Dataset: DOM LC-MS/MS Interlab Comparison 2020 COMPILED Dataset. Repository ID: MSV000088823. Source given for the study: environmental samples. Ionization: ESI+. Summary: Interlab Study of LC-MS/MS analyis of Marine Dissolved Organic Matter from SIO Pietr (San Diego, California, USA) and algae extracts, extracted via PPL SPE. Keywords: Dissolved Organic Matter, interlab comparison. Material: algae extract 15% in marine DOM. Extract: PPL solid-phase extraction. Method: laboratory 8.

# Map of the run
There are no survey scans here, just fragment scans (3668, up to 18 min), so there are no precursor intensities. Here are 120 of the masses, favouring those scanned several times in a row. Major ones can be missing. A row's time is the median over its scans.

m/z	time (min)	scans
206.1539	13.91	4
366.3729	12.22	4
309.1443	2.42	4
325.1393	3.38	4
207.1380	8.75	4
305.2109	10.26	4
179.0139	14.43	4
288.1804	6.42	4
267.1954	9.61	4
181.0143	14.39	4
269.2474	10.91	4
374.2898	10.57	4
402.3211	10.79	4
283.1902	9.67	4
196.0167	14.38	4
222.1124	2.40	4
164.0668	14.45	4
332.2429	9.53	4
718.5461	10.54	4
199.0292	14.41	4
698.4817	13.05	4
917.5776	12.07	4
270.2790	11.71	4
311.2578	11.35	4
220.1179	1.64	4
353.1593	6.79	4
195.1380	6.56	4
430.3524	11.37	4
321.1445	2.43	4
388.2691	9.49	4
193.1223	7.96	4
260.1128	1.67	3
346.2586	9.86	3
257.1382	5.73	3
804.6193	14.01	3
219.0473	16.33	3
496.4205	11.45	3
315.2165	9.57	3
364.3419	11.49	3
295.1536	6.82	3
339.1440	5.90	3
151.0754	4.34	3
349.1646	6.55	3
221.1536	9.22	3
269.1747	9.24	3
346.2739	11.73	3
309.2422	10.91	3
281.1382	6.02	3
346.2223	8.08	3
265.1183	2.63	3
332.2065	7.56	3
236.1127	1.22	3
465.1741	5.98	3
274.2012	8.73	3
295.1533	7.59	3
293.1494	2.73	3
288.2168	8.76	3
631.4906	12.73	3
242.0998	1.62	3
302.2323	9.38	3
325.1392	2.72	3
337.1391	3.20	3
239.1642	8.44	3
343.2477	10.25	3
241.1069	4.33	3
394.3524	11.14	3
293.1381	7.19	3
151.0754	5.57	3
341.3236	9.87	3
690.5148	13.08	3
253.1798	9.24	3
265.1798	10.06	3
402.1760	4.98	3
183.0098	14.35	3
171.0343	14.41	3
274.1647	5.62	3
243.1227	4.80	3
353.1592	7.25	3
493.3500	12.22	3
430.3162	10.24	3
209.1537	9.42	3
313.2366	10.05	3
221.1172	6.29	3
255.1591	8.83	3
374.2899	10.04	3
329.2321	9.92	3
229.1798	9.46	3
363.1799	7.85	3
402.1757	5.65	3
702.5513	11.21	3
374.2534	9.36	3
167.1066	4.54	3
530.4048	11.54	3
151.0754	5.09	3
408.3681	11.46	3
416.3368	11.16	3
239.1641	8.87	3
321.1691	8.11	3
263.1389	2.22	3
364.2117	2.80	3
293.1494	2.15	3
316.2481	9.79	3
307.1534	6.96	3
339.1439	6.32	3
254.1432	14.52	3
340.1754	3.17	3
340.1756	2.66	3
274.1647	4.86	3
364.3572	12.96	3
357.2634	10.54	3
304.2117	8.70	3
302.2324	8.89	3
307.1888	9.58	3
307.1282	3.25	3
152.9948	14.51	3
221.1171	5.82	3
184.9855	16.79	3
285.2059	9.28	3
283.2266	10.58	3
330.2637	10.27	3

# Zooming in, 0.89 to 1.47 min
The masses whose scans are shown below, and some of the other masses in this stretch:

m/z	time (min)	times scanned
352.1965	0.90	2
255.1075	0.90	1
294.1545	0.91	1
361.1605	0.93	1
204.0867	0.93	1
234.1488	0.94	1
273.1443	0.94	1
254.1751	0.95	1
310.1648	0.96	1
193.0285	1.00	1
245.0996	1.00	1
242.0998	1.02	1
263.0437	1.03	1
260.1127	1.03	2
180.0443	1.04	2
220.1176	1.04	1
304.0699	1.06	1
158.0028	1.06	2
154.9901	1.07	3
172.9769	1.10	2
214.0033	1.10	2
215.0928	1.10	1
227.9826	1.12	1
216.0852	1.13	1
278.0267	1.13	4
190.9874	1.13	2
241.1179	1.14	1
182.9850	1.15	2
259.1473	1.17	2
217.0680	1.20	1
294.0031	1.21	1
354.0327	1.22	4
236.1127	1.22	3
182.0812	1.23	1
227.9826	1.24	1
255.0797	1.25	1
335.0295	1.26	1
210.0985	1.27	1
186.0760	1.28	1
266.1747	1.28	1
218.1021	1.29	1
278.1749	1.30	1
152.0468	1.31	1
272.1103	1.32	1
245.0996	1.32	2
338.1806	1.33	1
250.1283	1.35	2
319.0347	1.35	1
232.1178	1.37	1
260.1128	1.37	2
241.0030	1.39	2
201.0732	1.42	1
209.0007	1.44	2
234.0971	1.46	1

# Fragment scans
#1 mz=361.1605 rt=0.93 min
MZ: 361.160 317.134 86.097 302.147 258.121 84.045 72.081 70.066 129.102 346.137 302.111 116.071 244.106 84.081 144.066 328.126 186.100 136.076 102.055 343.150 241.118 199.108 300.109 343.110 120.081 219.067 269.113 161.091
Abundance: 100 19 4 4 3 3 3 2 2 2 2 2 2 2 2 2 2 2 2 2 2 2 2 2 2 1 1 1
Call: Ion C15H25N2O8+, likely [M+H]+ of C15H24N2O8; structure open. Likely class: Carboxylic acids and derivatives.
Peak assignments:
  70.066 C4H8N+
  72.081 C4H10N+
  84.045 C4H6NO+
  84.081 C5H10N+
  86.097 C5H12N+
  102.055 C4H8NO2+
  116.071 C5H10NO2+
  120.081 C8H10N+
  129.102 C6H13N2O+
  136.076 C8H10NO+
  144.066 C6H10NO3+
  199.108 C9H15N2O3+
  219.067 C12H11O4+
  241.118 C11H17N2O4+
  244.106 C10H16N2O5+•
  258.121 C11H18N2O5+•
  269.113 C12H17N2O5+ (loss of C3H8O3)
  300.109 C13H18NO7+ (loss of C2H7NO)
  302.111 C12H18N2O7+•
  302.147 C13H22N2O6+•
  317.134 C13H21N2O7+ (loss of C2H4O)
  343.150 C15H23N2O7+ (loss of H2O)
  346.137 C14H22N2O8+•
  361.160 C15H25N2O8+ precursor

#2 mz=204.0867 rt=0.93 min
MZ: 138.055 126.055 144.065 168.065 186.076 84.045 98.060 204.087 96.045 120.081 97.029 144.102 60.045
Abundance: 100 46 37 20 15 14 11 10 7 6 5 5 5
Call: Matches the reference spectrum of N-acetylglucosamine. Formula C8H15NO6, ion [M+H-H2O]+, structure CC(O)=NC1C(O)OC(CO)C(O)C1O. Ambiguous: N-Acetyl-D-Mannosamine (CC(=O)NC(C=O)C(O)C(O)C(O)CO) fits too. Compound class: Organooxygen compounds.
Peak assignments:
  60.045 C2H6NO+
  84.045 C4H6NO+
  96.045 C5H6NO+
  97.029 C5H5O2+
  98.060 C5H8NO+
  126.055 C6H8NO2+ (loss of C2H6O3)
  138.055 C7H8NO2+
  144.065 C6H10NO3+ (loss of C2H4O2)
  168.065 C8H10NO3+ (loss of 2 H2O)
  186.076 C8H12NO4+ (loss of H2O)
  204.087 C8H14NO5+ precursor

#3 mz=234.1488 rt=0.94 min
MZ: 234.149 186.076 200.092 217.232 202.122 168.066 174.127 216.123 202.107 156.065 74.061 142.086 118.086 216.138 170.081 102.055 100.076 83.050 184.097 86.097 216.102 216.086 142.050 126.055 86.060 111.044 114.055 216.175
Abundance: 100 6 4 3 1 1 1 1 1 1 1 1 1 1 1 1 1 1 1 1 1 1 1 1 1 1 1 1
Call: Best ion formula, uncertain: C14H20NO2+.

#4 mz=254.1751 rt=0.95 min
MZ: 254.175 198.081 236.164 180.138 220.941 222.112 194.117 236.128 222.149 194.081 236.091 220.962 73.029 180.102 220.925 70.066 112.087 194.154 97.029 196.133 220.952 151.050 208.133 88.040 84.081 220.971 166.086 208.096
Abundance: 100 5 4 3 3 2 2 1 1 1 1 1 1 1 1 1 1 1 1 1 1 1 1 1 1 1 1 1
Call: Best ion formula, uncertain: C14H24NO3+. Another ion of the same compound would help confirm this.

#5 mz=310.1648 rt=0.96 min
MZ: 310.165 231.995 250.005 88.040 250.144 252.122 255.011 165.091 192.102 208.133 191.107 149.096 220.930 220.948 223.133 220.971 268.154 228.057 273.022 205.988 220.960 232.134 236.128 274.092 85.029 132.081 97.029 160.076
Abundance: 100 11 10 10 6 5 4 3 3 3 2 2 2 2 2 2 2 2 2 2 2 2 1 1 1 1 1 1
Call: The ion is C16H24NO5+. This scan alone may not settle the call.

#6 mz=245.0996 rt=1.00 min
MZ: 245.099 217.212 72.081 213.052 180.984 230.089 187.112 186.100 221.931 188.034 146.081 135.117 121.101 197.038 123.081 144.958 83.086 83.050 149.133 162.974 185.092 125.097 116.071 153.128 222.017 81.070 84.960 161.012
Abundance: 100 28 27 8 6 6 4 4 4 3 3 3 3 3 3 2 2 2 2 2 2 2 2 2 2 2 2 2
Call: Fragments with one fitting formula: 121.101 C9H13+, 116.071 C5H10NO2+, 83.086 C6H11+, 83.050 C5H7O+, 81.070 C6H9+, 72.081 C4H10N+.

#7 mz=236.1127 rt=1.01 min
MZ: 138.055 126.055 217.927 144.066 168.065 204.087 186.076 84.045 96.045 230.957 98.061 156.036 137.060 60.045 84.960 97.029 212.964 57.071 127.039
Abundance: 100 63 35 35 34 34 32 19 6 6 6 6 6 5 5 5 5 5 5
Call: [M+H]+ of C9H17NO6; probably Methyl 2-acetamido-2-deoxy-glucopyranoside, COC1OC(CO)C(O)C(O)C1NC(C)=O or a near isomer. Likely class: Organooxygen compounds.
Peak assignments:
  57.071 C4H9+
  60.045 C2H6NO+
  84.045 C4H6NO+
  96.045 C5H6NO+
  97.029 C5H5O2+
  98.061 C5H8NO+
  126.055 C6H8NO2+
  127.039 C6H7O3+
  137.060 C8H9O2+
  138.055 C7H8NO2+
  144.066 C6H10NO3+ (loss of C3H8O3)
  168.065 C8H10NO3+
  186.076 C8H12NO4+
  204.087 C8H14NO5+ (loss of CH4O)

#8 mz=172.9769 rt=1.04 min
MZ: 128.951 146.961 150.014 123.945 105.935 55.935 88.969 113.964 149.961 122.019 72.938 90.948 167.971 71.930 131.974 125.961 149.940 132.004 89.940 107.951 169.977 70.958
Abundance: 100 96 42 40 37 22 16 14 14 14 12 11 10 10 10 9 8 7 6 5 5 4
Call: Reads as inorganic or metal-containing ion.

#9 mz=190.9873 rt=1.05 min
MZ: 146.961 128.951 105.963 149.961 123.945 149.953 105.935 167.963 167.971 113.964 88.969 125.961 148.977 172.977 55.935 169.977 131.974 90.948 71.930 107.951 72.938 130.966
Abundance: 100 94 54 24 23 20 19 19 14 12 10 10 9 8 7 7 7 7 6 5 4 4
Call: Reads as inorganic or metal-containing ion.

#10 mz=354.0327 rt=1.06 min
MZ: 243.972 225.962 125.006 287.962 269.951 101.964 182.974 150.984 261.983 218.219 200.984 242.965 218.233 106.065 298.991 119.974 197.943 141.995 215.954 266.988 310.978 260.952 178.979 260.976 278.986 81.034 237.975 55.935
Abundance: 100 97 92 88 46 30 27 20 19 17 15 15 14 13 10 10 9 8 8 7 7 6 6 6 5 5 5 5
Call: Reads as inorganic or metal-containing ion.

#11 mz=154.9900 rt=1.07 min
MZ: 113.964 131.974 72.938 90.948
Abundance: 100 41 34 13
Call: Reads as inorganic or metal-containing ion.

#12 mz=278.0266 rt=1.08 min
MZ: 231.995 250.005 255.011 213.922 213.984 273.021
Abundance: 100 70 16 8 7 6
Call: Reads as metal adduct ion.

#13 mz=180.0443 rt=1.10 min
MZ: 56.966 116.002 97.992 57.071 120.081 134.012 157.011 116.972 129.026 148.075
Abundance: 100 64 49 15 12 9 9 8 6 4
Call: Likely calcium adduct ion: CaC6H10N3O+.

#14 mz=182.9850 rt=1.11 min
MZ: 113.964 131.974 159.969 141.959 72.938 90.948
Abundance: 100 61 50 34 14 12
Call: Reads as inorganic or metal-containing ion.

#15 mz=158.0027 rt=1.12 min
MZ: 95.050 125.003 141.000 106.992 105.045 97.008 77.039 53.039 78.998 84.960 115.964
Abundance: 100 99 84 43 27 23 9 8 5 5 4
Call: Fragments with one fitting formula: 77.039 C6H5+.

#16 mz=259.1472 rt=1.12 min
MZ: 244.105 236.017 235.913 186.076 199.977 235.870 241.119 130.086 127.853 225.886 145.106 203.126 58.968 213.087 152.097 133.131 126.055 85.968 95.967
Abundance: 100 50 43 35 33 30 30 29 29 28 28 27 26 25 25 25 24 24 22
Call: Fragments with one fitting formula: 130.086 C6H12NO2+, 126.055 C6H8NO2+.

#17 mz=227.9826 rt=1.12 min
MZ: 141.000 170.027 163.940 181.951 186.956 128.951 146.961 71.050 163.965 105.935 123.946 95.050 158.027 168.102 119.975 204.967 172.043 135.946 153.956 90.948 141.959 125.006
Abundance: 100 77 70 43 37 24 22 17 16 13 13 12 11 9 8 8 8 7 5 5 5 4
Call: Reads as inorganic or metal-containing ion.

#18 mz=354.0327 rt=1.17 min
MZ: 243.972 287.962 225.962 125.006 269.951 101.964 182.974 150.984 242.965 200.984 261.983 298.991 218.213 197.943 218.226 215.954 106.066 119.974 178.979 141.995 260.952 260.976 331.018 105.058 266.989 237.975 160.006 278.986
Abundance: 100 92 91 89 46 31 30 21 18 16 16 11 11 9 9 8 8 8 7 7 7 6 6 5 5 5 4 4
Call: Reads as inorganic or metal-containing ion.

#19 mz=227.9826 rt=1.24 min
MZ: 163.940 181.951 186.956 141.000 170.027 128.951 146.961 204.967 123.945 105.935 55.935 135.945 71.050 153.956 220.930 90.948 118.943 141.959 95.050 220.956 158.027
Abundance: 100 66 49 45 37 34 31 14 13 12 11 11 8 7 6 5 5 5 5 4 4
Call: Reads as inorganic or metal-containing ion.

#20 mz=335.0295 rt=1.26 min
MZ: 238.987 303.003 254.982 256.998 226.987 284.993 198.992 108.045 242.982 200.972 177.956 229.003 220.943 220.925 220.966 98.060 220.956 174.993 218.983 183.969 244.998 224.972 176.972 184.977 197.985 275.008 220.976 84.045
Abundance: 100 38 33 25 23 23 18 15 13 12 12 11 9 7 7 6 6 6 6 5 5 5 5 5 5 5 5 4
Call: Likely iron adduct ion: FeC10H17NO8+.

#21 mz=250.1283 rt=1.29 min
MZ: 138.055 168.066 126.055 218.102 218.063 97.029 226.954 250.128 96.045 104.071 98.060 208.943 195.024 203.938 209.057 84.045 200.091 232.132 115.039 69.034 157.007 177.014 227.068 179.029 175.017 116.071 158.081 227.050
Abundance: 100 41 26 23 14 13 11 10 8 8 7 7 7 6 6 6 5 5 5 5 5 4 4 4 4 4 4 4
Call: Ion C10H20NO6+, likely [M+H]+ of C10H19NO6; structure open. Likely class: Organooxygen compounds.
Peak assignments:
  69.034 C4H5O+
  84.045 C4H6NO+
  96.045 C5H6NO+
  97.029 C5H5O2+
  98.060 C5H8NO+
  104.071 C4H10NO2+
  115.039 C5H7O3+
  116.071 C5H10NO2+
  126.055 C6H8NO2+
  138.055 C7H8NO2+
  158.081 C7H12NO3+ (loss of C3H8O3)
  168.066 C8H10NO3+
  218.102 C9H16NO5+ (loss of CH4O)
  250.128 C10H20NO6+ precursor

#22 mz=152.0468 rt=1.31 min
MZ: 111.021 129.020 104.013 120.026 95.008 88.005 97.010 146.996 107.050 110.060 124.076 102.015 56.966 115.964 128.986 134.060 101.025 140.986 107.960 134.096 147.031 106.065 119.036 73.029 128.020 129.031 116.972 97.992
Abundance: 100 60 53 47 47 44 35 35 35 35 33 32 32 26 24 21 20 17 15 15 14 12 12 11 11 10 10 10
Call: Fragments with one fitting formula: 107.050 C7H7O+, 73.029 C3H5O2+.

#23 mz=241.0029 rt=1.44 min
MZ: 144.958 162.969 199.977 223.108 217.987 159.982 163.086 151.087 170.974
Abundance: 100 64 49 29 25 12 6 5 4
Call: Reads as inorganic or metal-containing ion.

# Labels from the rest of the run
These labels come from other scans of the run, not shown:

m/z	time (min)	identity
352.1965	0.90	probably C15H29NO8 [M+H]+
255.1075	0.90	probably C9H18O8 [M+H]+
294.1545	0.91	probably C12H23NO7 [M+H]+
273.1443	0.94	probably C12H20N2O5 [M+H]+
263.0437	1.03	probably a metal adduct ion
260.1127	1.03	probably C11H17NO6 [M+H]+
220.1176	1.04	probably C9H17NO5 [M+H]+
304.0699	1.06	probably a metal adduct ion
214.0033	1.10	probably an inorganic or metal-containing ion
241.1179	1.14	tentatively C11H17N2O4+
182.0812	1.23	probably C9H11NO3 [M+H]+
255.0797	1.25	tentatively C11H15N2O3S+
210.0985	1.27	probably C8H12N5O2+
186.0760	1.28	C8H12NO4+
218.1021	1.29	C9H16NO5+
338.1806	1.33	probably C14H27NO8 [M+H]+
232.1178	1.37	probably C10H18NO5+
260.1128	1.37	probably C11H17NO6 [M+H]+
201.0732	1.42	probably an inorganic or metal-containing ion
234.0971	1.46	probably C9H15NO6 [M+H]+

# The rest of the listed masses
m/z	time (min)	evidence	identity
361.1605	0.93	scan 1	probably C15H24N2O8 [M+H]+
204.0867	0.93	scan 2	putatively N-acetylglucosamine or an isomer, C8H15NO6 [M+H-H2O]+
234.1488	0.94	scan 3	tentatively C14H20NO2+
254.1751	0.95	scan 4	tentatively C14H24NO3+
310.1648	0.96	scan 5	probably C16H24NO5+
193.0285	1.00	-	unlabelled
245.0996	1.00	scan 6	unlabelled
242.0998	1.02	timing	probably [M+Na]+ of the molecule that gives 220.1176 (C9H17NO5)
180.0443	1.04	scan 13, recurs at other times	probably a calcium adduct ion (perhaps background, or a peak's tail)
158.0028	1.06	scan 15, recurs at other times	unlabelled (perhaps background, or a peak's tail)
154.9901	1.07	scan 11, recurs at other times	probably an inorganic or metal-containing ion (perhaps background, or a peak's tail)
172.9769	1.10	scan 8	probably an inorganic or metal-containing ion
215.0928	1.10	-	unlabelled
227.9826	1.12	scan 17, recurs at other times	probably an inorganic or metal-containing ion (perhaps background, or a peak's tail)
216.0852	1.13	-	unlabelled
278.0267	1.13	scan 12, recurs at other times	probably a metal adduct ion (perhaps background, or a peak's tail)
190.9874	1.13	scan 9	probably an inorganic or metal-containing ion
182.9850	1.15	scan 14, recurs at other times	probably an inorganic or metal-containing ion (perhaps background, or a peak's tail)
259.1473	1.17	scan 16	unlabelled
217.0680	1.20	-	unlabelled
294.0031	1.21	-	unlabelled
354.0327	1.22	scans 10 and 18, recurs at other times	probably an inorganic or metal-containing ion (perhaps background, or a peak's tail)
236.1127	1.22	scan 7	likely Methyl 2-acetamido-2-deoxy-glucopyranoside or an isomer, C9H17NO6 [M+H]+
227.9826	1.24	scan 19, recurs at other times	probably an inorganic or metal-containing ion (perhaps background, or a peak's tail)
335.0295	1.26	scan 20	probably an iron adduct ion
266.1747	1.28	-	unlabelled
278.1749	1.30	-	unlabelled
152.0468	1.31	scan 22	unlabelled
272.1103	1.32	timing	probably [M+Na]+ of the molecule that gives 250.1283 (C10H19NO6)
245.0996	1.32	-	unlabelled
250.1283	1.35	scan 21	probably C10H19NO6 [M+H]+
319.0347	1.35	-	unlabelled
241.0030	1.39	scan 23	probably an inorganic or metal-containing ion
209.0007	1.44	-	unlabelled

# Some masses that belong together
- At 1.04 min, 2 masses probably come from one molecule, C9H17NO5: 220.1176 [M+H]+ and 242.0998 [M+Na]+.
- At 1.35 min, 2 masses probably come from one molecule, C10H19NO6: 250.1283 [M+H]+ and 272.1103 [M+Na]+.